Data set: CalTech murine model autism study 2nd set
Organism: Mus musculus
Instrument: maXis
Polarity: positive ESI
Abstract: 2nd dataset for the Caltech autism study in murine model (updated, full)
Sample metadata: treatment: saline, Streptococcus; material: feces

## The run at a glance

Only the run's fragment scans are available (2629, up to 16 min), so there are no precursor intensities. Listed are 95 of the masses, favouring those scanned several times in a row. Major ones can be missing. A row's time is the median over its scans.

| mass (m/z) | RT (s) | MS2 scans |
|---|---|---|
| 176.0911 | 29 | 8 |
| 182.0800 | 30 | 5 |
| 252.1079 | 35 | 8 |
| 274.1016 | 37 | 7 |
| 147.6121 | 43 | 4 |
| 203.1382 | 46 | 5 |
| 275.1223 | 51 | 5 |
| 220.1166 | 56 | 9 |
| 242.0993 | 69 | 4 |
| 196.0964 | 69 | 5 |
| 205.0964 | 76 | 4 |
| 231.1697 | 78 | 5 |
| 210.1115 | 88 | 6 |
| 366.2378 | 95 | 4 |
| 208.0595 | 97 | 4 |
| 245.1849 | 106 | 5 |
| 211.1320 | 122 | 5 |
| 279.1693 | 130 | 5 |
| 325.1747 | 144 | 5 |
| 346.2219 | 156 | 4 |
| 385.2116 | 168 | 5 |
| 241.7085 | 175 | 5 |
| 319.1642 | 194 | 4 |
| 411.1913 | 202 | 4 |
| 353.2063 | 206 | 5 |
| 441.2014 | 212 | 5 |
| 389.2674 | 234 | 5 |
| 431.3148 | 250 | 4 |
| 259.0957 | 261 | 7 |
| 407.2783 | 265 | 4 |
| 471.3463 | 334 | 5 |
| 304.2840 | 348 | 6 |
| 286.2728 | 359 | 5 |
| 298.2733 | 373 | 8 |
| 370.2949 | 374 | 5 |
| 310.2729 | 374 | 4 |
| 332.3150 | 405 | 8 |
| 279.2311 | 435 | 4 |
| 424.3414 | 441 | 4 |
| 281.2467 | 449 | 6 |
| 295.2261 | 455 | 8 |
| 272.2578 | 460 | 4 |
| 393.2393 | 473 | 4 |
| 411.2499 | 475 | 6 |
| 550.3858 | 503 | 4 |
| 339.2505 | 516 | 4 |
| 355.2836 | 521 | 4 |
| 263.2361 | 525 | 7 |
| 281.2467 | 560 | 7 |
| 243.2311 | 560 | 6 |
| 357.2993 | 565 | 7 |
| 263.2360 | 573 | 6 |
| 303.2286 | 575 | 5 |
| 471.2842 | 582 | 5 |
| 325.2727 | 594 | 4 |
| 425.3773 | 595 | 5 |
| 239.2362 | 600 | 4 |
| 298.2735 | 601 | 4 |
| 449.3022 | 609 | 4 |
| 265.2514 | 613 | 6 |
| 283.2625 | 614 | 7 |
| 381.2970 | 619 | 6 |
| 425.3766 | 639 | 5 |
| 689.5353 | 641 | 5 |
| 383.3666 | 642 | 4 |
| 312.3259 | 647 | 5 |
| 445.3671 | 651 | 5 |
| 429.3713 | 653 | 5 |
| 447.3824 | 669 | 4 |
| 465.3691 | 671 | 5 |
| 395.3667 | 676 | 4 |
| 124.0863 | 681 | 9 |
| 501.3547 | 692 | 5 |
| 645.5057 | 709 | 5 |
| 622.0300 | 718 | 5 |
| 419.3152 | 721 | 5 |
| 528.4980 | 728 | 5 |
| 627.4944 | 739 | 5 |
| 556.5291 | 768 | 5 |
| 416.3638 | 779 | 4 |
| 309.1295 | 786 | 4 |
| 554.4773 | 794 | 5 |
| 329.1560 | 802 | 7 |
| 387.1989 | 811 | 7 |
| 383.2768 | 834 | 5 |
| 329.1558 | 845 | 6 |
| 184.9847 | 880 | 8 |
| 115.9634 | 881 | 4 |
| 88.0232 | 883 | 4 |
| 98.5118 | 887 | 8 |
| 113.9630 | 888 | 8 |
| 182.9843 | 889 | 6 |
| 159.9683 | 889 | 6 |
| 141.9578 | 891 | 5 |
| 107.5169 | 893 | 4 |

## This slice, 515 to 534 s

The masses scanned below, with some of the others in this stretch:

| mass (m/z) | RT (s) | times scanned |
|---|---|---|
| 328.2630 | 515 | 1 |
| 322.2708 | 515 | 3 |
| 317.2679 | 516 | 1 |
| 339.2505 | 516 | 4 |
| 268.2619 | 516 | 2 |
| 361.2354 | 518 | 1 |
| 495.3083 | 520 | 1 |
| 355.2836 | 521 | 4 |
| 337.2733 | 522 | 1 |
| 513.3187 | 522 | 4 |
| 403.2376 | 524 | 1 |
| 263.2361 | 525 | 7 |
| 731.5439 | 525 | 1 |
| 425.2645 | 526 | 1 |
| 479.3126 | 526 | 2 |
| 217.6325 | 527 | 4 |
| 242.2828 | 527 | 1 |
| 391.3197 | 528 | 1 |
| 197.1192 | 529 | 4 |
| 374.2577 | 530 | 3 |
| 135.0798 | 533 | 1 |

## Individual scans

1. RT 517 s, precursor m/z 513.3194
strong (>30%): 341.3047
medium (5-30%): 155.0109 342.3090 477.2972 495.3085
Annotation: Tentatively the lipid LPG 18:0 (C24H49O9P, [M+H]+). This scan alone may not settle the call.
Fragment ions: 495.3085 = C24H48O8P+ | 477.2972 = C24H46O7P+ | 341.3047 = C21H41O3+

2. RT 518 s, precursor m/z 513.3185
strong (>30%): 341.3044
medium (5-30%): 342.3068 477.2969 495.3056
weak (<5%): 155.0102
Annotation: Likely the lipid LPG 18:0 (C24H49O9P, [M+H]+).
Fragment ions: 495.3056 = C24H48O8P+ | 477.2969 = C24H46O7P+ | 341.3044 = C21H41O3+ | 155.0102 = C3H8O5P+

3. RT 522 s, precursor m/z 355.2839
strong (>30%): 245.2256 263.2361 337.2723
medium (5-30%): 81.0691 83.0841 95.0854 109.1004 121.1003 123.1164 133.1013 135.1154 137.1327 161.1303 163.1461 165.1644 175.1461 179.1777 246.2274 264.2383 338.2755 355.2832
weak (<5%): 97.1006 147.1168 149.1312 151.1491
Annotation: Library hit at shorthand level: MG 18:2 | C21H38O4 | [M+H]+. Double-bond position and branching are not determined. (monoacylglycerol).
Fragment ions: 355.2832 = C21H39O4+ (precursor) | 337.2723 = C21H37O3+ | 263.2361 = C18H31O+ | 245.2256 = C18H29+ | 179.1777 = C13H23+ | 149.1312 = C11H17+ | 147.1168 = C11H15+ | 137.1327 = C10H17+ | 135.1154 = C10H15+ | 133.1013 = C10H13+ | 123.1164 = C9H15+ | 121.1003 = C9H13+ | 109.1004 = C8H13+ | 97.1006 = C7H13+ | 95.0854 = C7H11+ | 81.0691 = C6H9+

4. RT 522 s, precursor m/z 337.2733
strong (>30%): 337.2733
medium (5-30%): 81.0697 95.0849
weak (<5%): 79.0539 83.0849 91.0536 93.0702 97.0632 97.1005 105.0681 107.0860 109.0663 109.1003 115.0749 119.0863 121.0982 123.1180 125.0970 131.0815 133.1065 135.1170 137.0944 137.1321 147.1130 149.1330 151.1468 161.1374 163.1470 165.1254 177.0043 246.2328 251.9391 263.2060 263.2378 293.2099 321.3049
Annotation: Elutes with scan 3, and together they fit one molecule, C21H38O4, as [M+H]+ there and [M+H-H2O]+ here. So this ion is probably C21H37O3+.
Fragment ions: 337.2733 = C21H37O3+ (precursor) | 293.2099 = C18H29O3+ | 163.1470 = C12H19+ | 151.1468 = C11H19+ | 137.1321 = C10H17+ | 135.1170 = C10H15+ | 115.0749 = C6H11O2+ | 109.1003 = C8H13+ | 107.0860 = C8H11+ | 97.1005 = C7H13+ | 95.0849 = C7H11+ | 93.0702 = C7H9+ | 91.0536 = C7H7+ | 83.0849 = C6H11+ | 81.0697 = C6H9+ | 79.0539 = C6H7+
Candidates, with the chance of each: Pregnanetriol, CC(O)C1(O)CCC2C3CCC4CC(O)CCC4(C)C3CCC21C as [M+H]+, p=0.34 | oxiran-2-ylmethyl (9Z,12Z)-octadeca-9,12-dienoate, CCCCCC=CCC=CCCCCCCCC(=O)OCC1CO1 as [M+H]+, p=0.13 | Rioprostil, CCCCC(C)(O)CC=CC1C(O)CC(=O)C1CCCCCCCO as [M+H-H2O]+, p=0.03 | none of these, p=0.50

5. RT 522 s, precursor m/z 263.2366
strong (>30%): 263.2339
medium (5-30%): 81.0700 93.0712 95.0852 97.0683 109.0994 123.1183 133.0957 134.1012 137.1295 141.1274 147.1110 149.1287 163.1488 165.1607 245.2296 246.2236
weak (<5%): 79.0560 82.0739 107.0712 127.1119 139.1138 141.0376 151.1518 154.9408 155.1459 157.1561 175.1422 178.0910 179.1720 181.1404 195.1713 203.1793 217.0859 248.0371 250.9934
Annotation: Fragments with one fitting formula: 141.1274 C9H17O+, 127.1119 C8H15O+, 95.0852 C7H11+, 81.0700 C6H9+. Formula: undetermined. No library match.

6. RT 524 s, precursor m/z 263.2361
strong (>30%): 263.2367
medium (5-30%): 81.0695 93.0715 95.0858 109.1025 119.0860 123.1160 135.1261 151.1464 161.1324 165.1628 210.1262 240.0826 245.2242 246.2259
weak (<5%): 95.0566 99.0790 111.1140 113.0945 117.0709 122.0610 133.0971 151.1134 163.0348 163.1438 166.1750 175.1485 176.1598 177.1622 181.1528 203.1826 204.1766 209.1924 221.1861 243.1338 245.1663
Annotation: Ion formula C18H31O+; adduct and structure open. Possibly formed in the source.

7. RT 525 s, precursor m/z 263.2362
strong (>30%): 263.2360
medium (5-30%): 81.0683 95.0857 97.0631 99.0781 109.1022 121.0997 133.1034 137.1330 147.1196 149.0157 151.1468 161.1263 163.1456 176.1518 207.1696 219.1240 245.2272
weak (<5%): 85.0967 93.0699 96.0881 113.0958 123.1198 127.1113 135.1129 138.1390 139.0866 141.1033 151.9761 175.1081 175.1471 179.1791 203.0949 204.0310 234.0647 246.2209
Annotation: Ion formula C18H31O+; adduct and structure open. Possibly formed in the source.

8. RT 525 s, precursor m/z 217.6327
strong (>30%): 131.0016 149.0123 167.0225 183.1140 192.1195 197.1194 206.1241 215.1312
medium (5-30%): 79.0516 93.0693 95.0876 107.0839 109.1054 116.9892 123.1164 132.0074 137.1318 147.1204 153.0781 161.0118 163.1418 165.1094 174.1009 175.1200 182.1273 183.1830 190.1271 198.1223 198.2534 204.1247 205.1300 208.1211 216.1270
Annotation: Formula: undetermined. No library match.

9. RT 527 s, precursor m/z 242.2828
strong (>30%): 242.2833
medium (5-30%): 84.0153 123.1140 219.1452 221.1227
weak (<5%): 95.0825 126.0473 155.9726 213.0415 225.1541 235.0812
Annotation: Best ion formula, uncertain: C16H36N+. This scan alone may not settle the call.

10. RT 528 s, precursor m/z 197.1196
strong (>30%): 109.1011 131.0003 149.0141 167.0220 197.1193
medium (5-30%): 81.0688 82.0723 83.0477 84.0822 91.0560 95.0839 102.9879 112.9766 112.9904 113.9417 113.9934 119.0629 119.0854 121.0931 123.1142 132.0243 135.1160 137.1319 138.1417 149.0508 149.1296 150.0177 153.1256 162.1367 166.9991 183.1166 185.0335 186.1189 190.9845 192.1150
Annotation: Formula: undetermined. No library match.

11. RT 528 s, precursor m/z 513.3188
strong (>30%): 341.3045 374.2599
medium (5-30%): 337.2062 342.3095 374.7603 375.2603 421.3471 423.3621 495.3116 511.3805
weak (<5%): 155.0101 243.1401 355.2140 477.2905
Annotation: Best ion formula, uncertain: C24H50O9P+. This scan alone may not settle the call.

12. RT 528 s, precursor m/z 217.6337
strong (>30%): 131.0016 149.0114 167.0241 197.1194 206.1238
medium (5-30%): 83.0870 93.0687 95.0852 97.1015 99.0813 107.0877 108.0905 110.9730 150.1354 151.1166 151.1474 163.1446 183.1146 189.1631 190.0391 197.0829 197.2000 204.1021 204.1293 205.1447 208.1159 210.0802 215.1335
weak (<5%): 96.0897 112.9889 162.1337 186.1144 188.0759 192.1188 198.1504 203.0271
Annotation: Formula: undetermined. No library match.

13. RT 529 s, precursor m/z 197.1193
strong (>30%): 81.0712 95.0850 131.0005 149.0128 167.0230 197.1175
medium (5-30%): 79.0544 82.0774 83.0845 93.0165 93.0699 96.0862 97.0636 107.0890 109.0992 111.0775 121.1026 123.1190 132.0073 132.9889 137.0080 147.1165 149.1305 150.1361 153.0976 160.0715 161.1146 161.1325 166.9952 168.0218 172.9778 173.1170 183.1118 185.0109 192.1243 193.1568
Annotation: Neutral losses: C2H2O3 to 123.1190. Fragments with one fitting formula: 79.0544 C6H7+. Formula: undetermined. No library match.

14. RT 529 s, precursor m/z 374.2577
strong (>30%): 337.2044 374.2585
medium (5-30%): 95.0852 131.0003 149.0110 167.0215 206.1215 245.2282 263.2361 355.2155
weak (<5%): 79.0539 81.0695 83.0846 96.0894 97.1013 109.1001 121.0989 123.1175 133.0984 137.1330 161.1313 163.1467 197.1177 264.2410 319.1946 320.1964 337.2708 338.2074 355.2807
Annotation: Fragments with one fitting formula: 161.1313 C12H17+, 97.1013 C7H13+, 95.0852 C7H11+, 83.0846 C6H11+, 81.0695 C6H9+. Formula: undetermined. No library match.

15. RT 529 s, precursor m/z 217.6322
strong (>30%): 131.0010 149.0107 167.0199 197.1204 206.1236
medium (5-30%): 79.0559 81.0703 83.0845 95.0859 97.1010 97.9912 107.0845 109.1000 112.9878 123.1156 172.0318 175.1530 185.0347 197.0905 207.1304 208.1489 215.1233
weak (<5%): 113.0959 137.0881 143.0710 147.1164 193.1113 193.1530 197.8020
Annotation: Formula: undetermined. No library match.

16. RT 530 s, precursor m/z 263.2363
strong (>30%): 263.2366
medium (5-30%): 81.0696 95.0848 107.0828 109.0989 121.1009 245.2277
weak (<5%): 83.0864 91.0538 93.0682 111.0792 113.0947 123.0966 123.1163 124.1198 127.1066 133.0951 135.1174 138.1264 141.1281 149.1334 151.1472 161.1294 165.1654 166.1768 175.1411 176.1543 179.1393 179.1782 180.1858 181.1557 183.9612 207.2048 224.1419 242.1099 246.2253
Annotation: Ion formula C18H31O+; adduct and structure open.

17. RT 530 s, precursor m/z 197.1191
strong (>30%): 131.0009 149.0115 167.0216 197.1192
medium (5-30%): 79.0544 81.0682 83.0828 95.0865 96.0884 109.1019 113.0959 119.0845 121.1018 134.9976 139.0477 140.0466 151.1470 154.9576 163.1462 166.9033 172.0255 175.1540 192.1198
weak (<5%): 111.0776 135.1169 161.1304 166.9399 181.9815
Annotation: Fragments with one fitting formula: 79.0544 C6H7+. Formula: undetermined. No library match.

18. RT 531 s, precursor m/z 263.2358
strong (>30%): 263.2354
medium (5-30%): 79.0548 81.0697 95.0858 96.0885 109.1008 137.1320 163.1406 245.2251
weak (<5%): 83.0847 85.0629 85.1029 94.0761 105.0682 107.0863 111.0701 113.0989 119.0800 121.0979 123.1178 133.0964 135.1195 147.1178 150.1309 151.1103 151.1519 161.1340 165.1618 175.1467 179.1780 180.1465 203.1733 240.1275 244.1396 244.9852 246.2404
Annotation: Ion formula C18H31O+; adduct and structure open. This scan alone may not settle the call.
Fragment ions: 263.2354 = C18H31O+ (precursor) | 245.2251 = C18H29+ | 179.1780 = C13H23+ | 175.1467 = C13H19+ | 151.1103 = C10H15O+ | 137.1320 = C10H17+ | 109.1008 = C8H13+ | 95.0858 = C7H11+ | 83.0847 = C6H11+ | 81.0697 = C6H9+ | 79.0548 = C6H7+

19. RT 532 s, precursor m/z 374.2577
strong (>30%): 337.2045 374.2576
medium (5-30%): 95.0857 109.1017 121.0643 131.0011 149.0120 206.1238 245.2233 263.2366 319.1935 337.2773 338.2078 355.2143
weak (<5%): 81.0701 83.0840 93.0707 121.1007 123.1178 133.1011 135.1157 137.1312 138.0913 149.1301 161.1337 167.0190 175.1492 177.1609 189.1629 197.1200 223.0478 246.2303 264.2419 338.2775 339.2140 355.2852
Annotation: Fragments with one fitting formula: 138.0913 C8H12NO+, 137.1312 C10H17+, 135.1157 C10H15+, 133.1011 C10H13+, 121.1007 C9H13+, 121.0643 C8H9O+, 95.0857 C7H11+, 81.0701 C6H9+. Formula: undetermined. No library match.

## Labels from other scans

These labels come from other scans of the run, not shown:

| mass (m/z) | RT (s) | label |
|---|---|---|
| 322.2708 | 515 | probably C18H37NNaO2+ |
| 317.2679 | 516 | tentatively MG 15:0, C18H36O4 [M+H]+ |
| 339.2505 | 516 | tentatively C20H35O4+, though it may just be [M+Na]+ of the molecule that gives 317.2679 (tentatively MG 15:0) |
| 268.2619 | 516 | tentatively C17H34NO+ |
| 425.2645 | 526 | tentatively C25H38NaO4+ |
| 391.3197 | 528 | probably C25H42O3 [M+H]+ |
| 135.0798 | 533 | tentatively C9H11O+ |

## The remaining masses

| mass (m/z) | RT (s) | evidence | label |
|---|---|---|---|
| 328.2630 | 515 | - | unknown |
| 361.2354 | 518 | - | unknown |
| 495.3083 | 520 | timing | probably [M+H-H2O]+ of the molecule that gives 513.3187 (likely LPG 18:0) |
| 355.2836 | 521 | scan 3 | putatively MG 18:2, C21H38O4 [M+H]+ |
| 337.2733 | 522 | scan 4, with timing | probably [M+H-H2O]+ of the molecule that gives 355.2836 (putatively MG 18:2) |
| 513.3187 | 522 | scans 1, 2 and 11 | likely LPG 18:0, C24H49O9P [M+H]+ |
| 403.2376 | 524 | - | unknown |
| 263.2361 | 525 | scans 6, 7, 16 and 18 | probably C18H31O+ |
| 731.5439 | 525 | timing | probably [2M+Na]+ of the molecule that gives 355.2836 (putatively MG 18:2) |
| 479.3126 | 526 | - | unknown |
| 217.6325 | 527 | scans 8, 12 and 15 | unknown |
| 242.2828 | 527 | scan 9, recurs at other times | tentatively C16H36N+ (perhaps background, or a peak's tail) |
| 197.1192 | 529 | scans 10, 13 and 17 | unknown |
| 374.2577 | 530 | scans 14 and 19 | unknown |

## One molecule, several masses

- At 521 s, 3 masses probably come from one molecule, putatively MG 18:2 (C21H38O4): 355.2836 [M+H]+, 337.2733 [M+H-H2O]+ and 731.5439 [2M+Na]+.
- At 522 s, 2 masses probably come from one molecule, likely LPG 18:0 (C24H49O9P): 513.3187 [M+H]+ and 495.3083 [M+H-H2O]+.